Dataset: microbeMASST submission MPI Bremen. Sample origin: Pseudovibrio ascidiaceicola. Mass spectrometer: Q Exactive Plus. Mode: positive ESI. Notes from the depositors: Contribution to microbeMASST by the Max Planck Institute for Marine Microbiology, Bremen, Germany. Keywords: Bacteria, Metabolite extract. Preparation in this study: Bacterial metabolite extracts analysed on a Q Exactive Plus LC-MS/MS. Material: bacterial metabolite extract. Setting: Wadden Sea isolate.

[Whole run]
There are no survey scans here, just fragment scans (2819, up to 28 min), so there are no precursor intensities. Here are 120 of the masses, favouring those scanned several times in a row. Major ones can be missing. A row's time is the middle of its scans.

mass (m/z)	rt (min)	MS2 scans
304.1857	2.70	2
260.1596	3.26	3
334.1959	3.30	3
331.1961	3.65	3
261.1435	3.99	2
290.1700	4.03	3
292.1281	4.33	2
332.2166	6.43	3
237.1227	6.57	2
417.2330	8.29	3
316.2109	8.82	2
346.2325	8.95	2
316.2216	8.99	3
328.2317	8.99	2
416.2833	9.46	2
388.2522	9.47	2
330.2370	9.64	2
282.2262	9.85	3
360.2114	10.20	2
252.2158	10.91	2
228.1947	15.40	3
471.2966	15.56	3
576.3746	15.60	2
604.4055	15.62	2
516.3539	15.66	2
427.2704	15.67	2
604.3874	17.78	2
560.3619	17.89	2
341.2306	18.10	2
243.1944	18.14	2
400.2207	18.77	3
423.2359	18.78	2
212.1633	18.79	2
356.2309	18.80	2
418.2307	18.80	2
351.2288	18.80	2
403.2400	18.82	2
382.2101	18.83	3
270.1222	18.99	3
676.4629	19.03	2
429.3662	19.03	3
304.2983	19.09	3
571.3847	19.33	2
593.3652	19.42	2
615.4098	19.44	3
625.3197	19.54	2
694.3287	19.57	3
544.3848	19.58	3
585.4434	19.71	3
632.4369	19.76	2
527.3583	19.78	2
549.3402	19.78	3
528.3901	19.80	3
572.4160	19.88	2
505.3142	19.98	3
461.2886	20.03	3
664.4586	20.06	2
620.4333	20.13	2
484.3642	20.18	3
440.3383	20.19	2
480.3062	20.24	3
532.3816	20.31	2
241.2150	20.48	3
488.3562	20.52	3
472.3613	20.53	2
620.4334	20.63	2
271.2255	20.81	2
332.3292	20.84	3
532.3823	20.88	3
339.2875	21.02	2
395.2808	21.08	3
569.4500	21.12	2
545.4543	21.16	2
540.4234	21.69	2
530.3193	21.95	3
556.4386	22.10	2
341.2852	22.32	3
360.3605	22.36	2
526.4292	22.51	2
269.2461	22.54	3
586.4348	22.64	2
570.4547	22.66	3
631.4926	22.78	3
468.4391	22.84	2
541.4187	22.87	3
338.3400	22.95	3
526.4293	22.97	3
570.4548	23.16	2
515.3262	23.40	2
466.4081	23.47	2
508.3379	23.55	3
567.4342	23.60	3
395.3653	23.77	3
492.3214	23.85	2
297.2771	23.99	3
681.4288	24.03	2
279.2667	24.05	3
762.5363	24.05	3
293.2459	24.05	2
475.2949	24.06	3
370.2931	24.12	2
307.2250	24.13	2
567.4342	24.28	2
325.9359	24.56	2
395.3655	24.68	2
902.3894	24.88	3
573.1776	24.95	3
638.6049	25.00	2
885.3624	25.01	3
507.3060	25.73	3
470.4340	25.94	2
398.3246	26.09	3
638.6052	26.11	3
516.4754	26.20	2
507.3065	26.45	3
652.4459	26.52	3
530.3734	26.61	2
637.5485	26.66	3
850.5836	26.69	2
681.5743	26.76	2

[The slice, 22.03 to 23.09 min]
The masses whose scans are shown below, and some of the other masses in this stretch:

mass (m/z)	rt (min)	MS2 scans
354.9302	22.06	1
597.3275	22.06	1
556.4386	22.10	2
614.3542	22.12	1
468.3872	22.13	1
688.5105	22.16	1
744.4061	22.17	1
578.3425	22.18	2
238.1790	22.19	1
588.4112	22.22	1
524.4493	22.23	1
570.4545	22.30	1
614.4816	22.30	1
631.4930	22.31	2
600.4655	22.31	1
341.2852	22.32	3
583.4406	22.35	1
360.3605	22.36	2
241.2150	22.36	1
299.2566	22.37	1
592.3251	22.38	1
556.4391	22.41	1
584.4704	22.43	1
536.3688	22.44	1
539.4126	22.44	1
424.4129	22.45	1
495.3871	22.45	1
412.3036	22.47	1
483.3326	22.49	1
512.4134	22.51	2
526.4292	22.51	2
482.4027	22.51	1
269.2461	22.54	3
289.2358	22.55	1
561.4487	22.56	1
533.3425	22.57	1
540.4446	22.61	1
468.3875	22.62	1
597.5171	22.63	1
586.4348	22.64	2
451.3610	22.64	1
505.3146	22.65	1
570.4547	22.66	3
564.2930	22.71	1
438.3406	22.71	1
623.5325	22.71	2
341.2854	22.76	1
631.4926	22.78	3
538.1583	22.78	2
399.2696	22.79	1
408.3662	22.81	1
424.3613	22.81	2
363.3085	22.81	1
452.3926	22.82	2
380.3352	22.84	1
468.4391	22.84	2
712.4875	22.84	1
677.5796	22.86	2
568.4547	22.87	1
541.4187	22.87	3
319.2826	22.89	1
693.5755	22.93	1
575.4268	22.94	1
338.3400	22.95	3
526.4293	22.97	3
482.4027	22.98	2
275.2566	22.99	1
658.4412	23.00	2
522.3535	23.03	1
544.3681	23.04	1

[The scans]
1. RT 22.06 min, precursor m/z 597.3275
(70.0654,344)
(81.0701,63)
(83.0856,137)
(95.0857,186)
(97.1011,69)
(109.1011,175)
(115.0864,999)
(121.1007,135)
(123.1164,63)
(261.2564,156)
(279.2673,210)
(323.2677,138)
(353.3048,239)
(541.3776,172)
By mass alone: 115.0864 C5H11N2O+, 109.1011 C8H13+, 95.0857 C7H11+, 83.0856 C6H11+, 70.0654 C4H8N+. Often a marker: 70.0654 (proline immonium); isomers are possible.

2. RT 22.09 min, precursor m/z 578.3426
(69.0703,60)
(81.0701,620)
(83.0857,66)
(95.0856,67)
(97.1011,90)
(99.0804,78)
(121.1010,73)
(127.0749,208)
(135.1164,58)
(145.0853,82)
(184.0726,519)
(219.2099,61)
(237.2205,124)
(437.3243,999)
Ion formula C28H53NO9P+; adduct and structure open. (p = 0.94) Class: Glycerophospholipids.

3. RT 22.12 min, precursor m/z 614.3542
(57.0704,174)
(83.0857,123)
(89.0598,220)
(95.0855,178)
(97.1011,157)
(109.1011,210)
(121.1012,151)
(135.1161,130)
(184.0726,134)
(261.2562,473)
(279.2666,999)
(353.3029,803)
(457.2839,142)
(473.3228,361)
By mass alone: 109.1011 C8H13+, 97.1011 C7H13+, 95.0855 C7H11+, 89.0598 C4H9O2+, 57.0704 C4H9+. Often a marker: 89.0598 (polyethylene glycol unit); isomers are possible.

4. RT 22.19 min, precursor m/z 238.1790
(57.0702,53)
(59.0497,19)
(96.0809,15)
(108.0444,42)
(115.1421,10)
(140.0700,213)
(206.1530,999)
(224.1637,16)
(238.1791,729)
Likely formula C14H23NO2 ([M+H]+, ion C14H24NO2+). (p = 0.91) Class: Pyrroles.

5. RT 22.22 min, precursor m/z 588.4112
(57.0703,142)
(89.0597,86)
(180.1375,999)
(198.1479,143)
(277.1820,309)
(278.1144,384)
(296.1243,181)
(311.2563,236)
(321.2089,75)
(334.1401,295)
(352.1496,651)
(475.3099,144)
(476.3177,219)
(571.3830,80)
By mass alone: 89.0597 C4H9O2+, 57.0703 C4H9+.

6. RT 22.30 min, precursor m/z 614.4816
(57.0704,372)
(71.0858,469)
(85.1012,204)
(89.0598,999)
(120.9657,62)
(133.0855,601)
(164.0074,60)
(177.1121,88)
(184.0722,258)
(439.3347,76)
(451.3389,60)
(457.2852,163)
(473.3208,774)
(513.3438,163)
Likely formula C31H64O10 ([M+NH4]+, ion C31H68NO10+). (p = 0.75). Class: Organooxygen compounds.
Candidates for C31H64O10 [M+NH4]+, with the chance of each: 0.38 CCCCCCCCCCCCCOCCOCCOCCOCCOCCOCCOCCOCCOCCO; 0.62 none of these

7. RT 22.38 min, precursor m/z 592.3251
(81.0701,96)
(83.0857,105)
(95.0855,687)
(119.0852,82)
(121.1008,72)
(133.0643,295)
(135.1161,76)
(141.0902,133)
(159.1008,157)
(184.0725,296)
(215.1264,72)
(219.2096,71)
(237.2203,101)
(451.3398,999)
Ranked ion formulas (unconfirmed): C30H51NNaO7S+ 0.08. By mass alone: 135.1161 C10H15+, 119.0852 C9H11+, 95.0855 C7H11+, 83.0857 C6H11+, 81.0701 C6H9+.

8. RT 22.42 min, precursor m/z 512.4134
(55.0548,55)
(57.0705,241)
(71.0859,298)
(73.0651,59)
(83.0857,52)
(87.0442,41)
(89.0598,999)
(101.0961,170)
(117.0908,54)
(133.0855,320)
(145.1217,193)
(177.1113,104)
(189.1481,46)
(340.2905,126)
Tentatively Dodecylheptaglycol, CCCCCCCCCCCCOCCOCCOCCOCCOCCOCCOCCO or a related isomer (C26H54O8, [M+NH4]+). (p = 0.70) Class: Organooxygen compounds.

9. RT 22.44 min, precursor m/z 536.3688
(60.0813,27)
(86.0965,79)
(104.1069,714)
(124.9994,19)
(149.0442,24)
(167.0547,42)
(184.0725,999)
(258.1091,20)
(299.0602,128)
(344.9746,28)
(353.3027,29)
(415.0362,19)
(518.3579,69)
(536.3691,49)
Level 3: LPC 19:1 | C27H54NO7P | [M+H]+.

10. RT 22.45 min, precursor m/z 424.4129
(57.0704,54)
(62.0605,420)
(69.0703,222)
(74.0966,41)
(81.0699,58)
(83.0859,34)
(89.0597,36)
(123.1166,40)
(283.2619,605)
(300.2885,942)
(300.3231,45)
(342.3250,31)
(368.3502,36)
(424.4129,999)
Likely formula C27H53NO2 ([M+H]+, ion C27H54NO2+). (p = 0.94). Class: Fatty Acyls.
Candidates for C27H53NO2 [M+H]+, with the chance of each: 0.19 CCCCCCCCCCCCCCCC(=O)OCCN1C(C)(C)CCCC1(C)C (in silico); 0.81 none of these

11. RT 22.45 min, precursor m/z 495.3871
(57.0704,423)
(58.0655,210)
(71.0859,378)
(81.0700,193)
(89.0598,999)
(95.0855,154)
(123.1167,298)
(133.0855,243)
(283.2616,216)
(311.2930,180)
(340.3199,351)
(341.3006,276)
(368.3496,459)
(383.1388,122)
Ion formula probably C26H55O8+. (p = 0.58).
Candidates for C26H54O8 [M+H]+, with the chance of each: 0.38 Dodecylheptaglycol, CCCCCCCCCCCCOCCOCCOCCOCCOCCOCCOCCO; 0.62 none of these

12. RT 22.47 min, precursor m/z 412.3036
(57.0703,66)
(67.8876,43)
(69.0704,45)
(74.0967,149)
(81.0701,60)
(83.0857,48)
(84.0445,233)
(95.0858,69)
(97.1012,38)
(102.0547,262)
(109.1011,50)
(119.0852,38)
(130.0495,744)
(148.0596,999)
Tentatively the lipid FA 18:1 amide of glutamic acid (C23H41NO5, [M+H]+). (p = 0.52)

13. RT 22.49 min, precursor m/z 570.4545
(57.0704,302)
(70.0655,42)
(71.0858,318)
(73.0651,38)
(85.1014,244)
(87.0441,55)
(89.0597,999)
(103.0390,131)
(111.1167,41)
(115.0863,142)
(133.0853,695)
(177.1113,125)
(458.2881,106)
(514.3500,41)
Tentatively CCCCCCCCCCCCCOCCOCCOCCOCCOCCOCCOCCOCCO or a related isomer (C29H60O9, [M+NH4]+). (p = 0.53) Class: Organooxygen compounds.

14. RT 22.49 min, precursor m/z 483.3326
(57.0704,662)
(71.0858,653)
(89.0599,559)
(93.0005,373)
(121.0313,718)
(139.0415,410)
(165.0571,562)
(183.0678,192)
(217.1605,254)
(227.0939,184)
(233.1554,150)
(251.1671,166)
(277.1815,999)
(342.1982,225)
Ranked ion formulas (unconfirmed): C24H51O7S+ 0.08. By mass alone: 89.0599 C4H9O2+, 71.0858 C5H11+, 57.0704 C4H9+. Often a marker: 89.0599 (polyethylene glycol unit); isomers are possible.

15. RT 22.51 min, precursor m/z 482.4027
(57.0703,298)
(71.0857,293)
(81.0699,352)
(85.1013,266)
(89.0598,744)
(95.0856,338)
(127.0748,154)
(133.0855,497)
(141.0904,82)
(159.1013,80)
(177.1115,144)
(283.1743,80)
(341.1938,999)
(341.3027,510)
Ion formula probably C25H56NO7+. This spectrum alone may not be enough to confirm it. (p = 0.61).
Candidates for C25H52O7 [M+NH4]+, with the chance of each: 0.20 CCCCCCCCCCCCCOCCOCCOCCOCCOCCOCCO; 0.80 none of these

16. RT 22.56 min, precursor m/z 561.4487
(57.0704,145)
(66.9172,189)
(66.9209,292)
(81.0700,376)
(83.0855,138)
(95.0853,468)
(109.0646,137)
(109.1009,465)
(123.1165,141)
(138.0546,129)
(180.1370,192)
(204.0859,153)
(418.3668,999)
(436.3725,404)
Ion formula probably C35H61O5+.

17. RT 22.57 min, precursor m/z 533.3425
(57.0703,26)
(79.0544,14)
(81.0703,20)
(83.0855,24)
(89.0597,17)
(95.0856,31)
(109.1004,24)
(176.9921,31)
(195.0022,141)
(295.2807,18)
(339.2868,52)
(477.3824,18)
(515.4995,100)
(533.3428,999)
Elutes with scan 8, and the two masses fit one molecule, C26H54O8, as [M+NH4]+ there and [M+K]+ here. That would make the ion C26H54KO8+.

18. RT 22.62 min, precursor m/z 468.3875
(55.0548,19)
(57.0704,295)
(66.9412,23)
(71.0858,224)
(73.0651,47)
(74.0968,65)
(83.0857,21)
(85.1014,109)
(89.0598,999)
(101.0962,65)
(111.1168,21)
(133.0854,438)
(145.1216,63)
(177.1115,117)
Tentatively Hexaethylene glycol monododecyl ether, CCCCCCCCCCCCOCCOCCOCCOCCOCCOCCO or a related isomer (C24H50O7, [M+NH4]+). (p = 0.55) Class: Organooxygen compounds.

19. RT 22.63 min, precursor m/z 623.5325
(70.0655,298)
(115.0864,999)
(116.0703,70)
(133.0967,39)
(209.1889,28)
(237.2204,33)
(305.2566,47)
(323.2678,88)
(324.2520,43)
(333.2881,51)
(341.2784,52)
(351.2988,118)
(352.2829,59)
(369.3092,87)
Likely formula C37H70N2O5 ([M+H]+, ion C37H71N2O5+). (p = 0.96). Class: Carboxylic acids and derivatives.
Candidates for C37H70N2O5 [M+H]+, with the chance of each: 0.12 CCCCCCC=CCCCCCCCC(=O)OC(CCCCCCCCCCCCC)CC(=O)NC(CCCN)C(=O)O (in silico); 0.10 CCCCCCC=CCCCCCCCC(=O)OC(CCCCCCCC)CCCCCCC(=O)NC(CCCN)C(=O)O; 0.03 CCCCCCC=CCCCCCCCC(=O)OC(CCCCCCC)CCCCCCCC(=O)NC(CCCN)C(=O)O (in silico); 0.75 none of these

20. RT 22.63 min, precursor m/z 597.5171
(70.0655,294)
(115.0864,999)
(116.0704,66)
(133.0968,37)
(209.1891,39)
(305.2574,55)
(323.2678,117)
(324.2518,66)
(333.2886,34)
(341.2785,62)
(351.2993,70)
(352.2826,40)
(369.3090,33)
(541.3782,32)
Likely formula C35H68N2O5 ([M+H]+, ion C35H69N2O5+). (p = 0.97). Class: Carboxylic acids and derivatives.
Candidates for C35H68N2O5 [M+H]+, with the chance of each: 0.17 CCCCCCCCCCCCCCCC(=O)OC(CCCCCCCCCCC)CC(=O)NC(CCCN)C(=O)O (in silico); 0.13 CCCCCCCCCCCCCCCC(=O)OC(CCCCCC)CCCCCCC(=O)NC(CCCN)C(=O)O; 0.70 none of these

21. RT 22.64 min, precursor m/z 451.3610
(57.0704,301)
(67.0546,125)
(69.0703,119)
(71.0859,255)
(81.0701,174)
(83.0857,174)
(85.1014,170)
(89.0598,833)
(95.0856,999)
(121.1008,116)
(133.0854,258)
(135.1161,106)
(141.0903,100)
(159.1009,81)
Appears at about the same time as scan 18, and together they fit one molecule, C24H50O7, as [M+NH4]+ there and [M+H]+ here. The ion is then C24H51O7+.

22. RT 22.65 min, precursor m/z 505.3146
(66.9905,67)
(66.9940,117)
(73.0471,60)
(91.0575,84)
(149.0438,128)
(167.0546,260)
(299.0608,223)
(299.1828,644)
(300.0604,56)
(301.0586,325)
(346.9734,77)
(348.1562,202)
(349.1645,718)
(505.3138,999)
No confident match or formula.

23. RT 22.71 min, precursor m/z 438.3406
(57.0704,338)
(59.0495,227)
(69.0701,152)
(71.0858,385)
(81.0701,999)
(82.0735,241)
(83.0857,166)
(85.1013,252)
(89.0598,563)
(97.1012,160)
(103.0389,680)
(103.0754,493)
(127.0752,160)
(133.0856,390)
Ion formula probably C22H48NO7+. This spectrum alone may not be enough to confirm it. (p = 0.58)

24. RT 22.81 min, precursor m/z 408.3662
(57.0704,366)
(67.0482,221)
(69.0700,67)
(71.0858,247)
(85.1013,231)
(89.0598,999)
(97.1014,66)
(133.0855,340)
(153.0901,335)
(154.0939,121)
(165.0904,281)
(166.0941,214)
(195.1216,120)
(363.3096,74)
Likely formula C22H46O5 ([M+NH4]+, ion C22H50NO5+). (p = 0.81).
Candidates for C22H46O5 [M+NH4]+, with the chance of each: 0.44 2-[2-[2-(2-tetradecoxyethoxy)ethoxy]ethoxy]ethanol, CCCCCCCCCCCCCCOCCOCCOCCOCCO; 0.13 1-[2-[2-[2-(2-butoxyethoxy)ethoxy]ethoxy]ethoxy]decane, CCCCCCCCCCOCCOCCOCCOCCOCCCC; 0.43 none of these

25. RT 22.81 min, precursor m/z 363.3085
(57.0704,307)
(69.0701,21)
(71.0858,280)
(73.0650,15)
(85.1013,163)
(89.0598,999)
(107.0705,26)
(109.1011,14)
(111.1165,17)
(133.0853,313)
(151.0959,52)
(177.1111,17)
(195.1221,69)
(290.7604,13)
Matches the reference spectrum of 3,6,9,12-Tetraoxatetracosan-1-ol. Formula C20H42O5, ion [M+H]+, structure CCCCCCCCCCCCOCCOCCOCCOCCO. The spectrum does not place double bonds or branches.

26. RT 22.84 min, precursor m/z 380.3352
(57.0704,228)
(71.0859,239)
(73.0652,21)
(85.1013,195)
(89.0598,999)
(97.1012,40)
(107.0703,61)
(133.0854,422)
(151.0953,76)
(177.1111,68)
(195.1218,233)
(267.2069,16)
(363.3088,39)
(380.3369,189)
Appears at about the same time as scan 25, and together they fit one molecule, C20H42O5, as [M+H]+ there and [M+NH4]+ here. Likely 3,6,9,12-Tetraoxatetracosan-1-ol, CCCCCCCCCCCCOCCOCCOCCOCCO or a close isomer (C20H42O5, [M+NH4]+). (p = 0.81) Class: Organooxygen compounds.

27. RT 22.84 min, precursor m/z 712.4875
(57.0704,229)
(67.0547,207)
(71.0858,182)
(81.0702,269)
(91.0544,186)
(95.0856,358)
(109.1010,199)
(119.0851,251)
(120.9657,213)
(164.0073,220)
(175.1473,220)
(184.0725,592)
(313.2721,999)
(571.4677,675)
Ion formula C39H71NO8P+; adduct and structure open. (p = 0.99) Class: Glycerophospholipids.

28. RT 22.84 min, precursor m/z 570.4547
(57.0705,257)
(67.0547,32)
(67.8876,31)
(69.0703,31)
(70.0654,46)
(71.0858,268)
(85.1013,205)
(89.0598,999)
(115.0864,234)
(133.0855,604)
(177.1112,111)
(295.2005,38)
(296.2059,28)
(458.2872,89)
Tentatively CCCCCCCCCCCCCOCCOCCOCCOCCOCCOCCOCCOCCO or a related isomer (C29H60O9, [M+NH4]+). (p = 0.53) Class: Organooxygen compounds.

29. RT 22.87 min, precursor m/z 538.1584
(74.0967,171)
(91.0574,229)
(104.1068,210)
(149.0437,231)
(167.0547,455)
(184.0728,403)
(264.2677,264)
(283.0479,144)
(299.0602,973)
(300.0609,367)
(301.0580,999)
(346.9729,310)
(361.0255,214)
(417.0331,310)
By mass alone: 104.1068 C5H14NO+, 74.0967 C4H12N+. Often a marker: 104.1068 (choline); isomers are possible.

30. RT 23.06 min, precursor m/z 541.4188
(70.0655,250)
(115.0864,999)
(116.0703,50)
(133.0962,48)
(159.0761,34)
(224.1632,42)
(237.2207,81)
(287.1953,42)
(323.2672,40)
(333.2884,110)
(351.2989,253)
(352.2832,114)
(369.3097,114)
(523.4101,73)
Likely formula C30H56N2O6 ([M+H]+, ion C30H57N2O6+). (p = 0.93) Class: Carboxylic acids and derivatives.

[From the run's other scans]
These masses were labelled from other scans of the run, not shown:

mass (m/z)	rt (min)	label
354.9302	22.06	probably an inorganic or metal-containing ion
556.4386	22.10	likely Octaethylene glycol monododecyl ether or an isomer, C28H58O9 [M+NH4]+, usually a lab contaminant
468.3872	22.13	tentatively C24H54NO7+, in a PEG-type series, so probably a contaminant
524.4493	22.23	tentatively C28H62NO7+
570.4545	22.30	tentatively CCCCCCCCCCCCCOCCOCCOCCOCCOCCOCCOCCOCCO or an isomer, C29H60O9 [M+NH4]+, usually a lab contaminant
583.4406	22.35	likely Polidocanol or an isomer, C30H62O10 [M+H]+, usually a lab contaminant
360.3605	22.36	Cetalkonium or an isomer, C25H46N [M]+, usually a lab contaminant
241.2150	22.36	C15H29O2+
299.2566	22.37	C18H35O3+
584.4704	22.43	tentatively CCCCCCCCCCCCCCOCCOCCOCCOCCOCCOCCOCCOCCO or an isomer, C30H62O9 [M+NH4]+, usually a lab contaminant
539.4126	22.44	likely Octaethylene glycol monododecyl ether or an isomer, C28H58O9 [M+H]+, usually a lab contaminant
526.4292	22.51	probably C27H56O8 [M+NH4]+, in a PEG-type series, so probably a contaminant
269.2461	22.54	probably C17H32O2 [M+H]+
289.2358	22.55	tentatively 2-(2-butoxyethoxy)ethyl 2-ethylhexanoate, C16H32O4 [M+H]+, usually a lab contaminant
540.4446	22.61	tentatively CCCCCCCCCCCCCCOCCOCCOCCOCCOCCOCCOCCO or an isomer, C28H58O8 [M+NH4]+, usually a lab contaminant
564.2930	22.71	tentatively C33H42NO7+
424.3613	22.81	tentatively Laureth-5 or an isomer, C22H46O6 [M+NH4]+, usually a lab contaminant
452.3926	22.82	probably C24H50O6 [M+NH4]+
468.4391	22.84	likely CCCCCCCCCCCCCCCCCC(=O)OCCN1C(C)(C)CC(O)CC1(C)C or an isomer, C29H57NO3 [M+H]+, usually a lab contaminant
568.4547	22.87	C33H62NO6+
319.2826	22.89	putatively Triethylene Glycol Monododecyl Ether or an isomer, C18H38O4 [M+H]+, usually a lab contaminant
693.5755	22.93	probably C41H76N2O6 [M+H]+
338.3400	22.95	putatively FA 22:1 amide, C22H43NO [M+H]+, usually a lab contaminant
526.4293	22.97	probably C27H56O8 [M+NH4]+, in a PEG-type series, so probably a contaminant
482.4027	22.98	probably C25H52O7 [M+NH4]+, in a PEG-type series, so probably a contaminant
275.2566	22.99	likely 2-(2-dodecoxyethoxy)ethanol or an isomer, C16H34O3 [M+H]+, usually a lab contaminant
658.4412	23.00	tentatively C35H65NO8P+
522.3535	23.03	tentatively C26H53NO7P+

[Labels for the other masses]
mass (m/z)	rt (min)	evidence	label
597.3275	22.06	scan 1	no label
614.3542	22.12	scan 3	no label
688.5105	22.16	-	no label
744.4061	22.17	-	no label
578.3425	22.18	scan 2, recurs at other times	C28H53NO9P+ (perhaps background, or a peak's tail)
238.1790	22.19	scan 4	probably C14H23NO2 [M+H]+
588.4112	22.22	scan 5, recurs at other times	no label (perhaps background, or a peak's tail)
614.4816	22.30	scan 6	probably C31H64O10 [M+NH4]+, in a PEG-type series, so probably a contaminant
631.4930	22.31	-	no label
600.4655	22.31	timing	probably [M+NH4]+ of the molecule that gives 583.4406 (likely Polidocanol or an isomer), usually a lab contaminant
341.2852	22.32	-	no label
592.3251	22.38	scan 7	no label
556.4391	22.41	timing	probably [M+NH4]+ of the molecule that gives 539.4126 (likely Octaethylene glycol monododecyl ether or an isomer), usually a lab contaminant
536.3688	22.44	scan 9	LPC 19:1, C27H54NO7P [M+H]+
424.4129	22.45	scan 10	probably C27H53NO2 [M+H]+
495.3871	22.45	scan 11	tentatively C26H55O8+, in a PEG-type series, so probably a contaminant
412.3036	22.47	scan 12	tentatively FA 18:1 amide of glutamic acid, C23H41NO5 [M+H]+
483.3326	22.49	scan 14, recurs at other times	no label (perhaps background, or a peak's tail)
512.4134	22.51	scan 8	tentatively Dodecylheptaglycol or an isomer, C26H54O8 [M+NH4]+, usually a lab contaminant
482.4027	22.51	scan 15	tentatively C25H56NO7+, in a PEG-type series, so probably a contaminant
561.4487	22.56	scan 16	tentatively C35H61O5+
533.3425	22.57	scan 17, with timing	probably [M+K]+ of the molecule that gives 512.4134 (tentatively Dodecylheptaglycol or an isomer), usually a lab contaminant
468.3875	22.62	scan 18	tentatively Hexaethylene glycol monododecyl ether or an isomer, C24H50O7 [M+NH4]+, usually a lab contaminant
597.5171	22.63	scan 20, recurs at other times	probably C35H68N2O5 [M+H]+ (perhaps background, or a peak's tail)
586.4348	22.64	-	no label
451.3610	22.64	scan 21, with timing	probably [M+H]+ of the molecule that gives 468.3875 (tentatively Hexaethylene glycol monododecyl ether or an isomer), usually a lab contaminant
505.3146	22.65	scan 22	no label
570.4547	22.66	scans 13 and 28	tentatively CCCCCCCCCCCCCOCCOCCOCCOCCOCCOCCOCCOCCO or an isomer, C29H60O9 [M+NH4]+, usually a lab contaminant
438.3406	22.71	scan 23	tentatively C22H48NO7+
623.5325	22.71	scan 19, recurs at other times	probably C37H70N2O5 [M+H]+ (perhaps background, or a peak's tail)
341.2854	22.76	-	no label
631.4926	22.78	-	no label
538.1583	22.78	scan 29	no label
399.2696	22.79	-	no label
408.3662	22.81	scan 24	probably C22H46O5 [M+NH4]+
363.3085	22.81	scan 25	putatively 3,6,9,12-Tetraoxatetracosan-1-ol or an isomer, C20H42O5 [M+H]+, usually a lab contaminant
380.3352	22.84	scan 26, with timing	probably [M+NH4]+ of the molecule that gives 363.3085 (putatively 3,6,9,12-Tetraoxatetracosan-1-ol or an isomer), usually a lab contaminant
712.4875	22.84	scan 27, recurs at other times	C39H71NO8P+ (perhaps background, or a peak's tail)
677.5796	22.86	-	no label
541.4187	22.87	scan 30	probably C30H56N2O6 [M+H]+
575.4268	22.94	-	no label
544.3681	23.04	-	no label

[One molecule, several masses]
- At 22.35 min, 2 masses probably come from one molecule, likely Polidocanol or an isomer (C30H62O10), usually a lab contaminant: 583.4406 [M+H]+ and 600.4655 [M+NH4]+.
- At 22.44 min, 2 masses probably come from one molecule, likely Octaethylene glycol monododecyl ether or an isomer (C28H58O9), usually a lab contaminant: 539.4126 [M+H]+ and 556.4391 [M+NH4]+.
- At 22.51 min, 2 masses probably come from one molecule, tentatively Dodecylheptaglycol or an isomer (C26H54O8), usually a lab contaminant: 512.4134 [M+NH4]+ and 533.3425 [M+K]+.
- At 22.62 min, 2 masses probably come from one molecule, tentatively Hexaethylene glycol monododecyl ether or an isomer (C24H50O7), usually a lab contaminant: 468.3875 [M+NH4]+ and 451.3610 [M+H]+.
- At 22.81 min, 2 masses probably come from one molecule, putatively 3,6,9,12-Tetraoxatetracosan-1-ol or an isomer (C20H42O5), usually a lab contaminant: 363.3085 [M+H]+ and 380.3352 [M+NH4]+.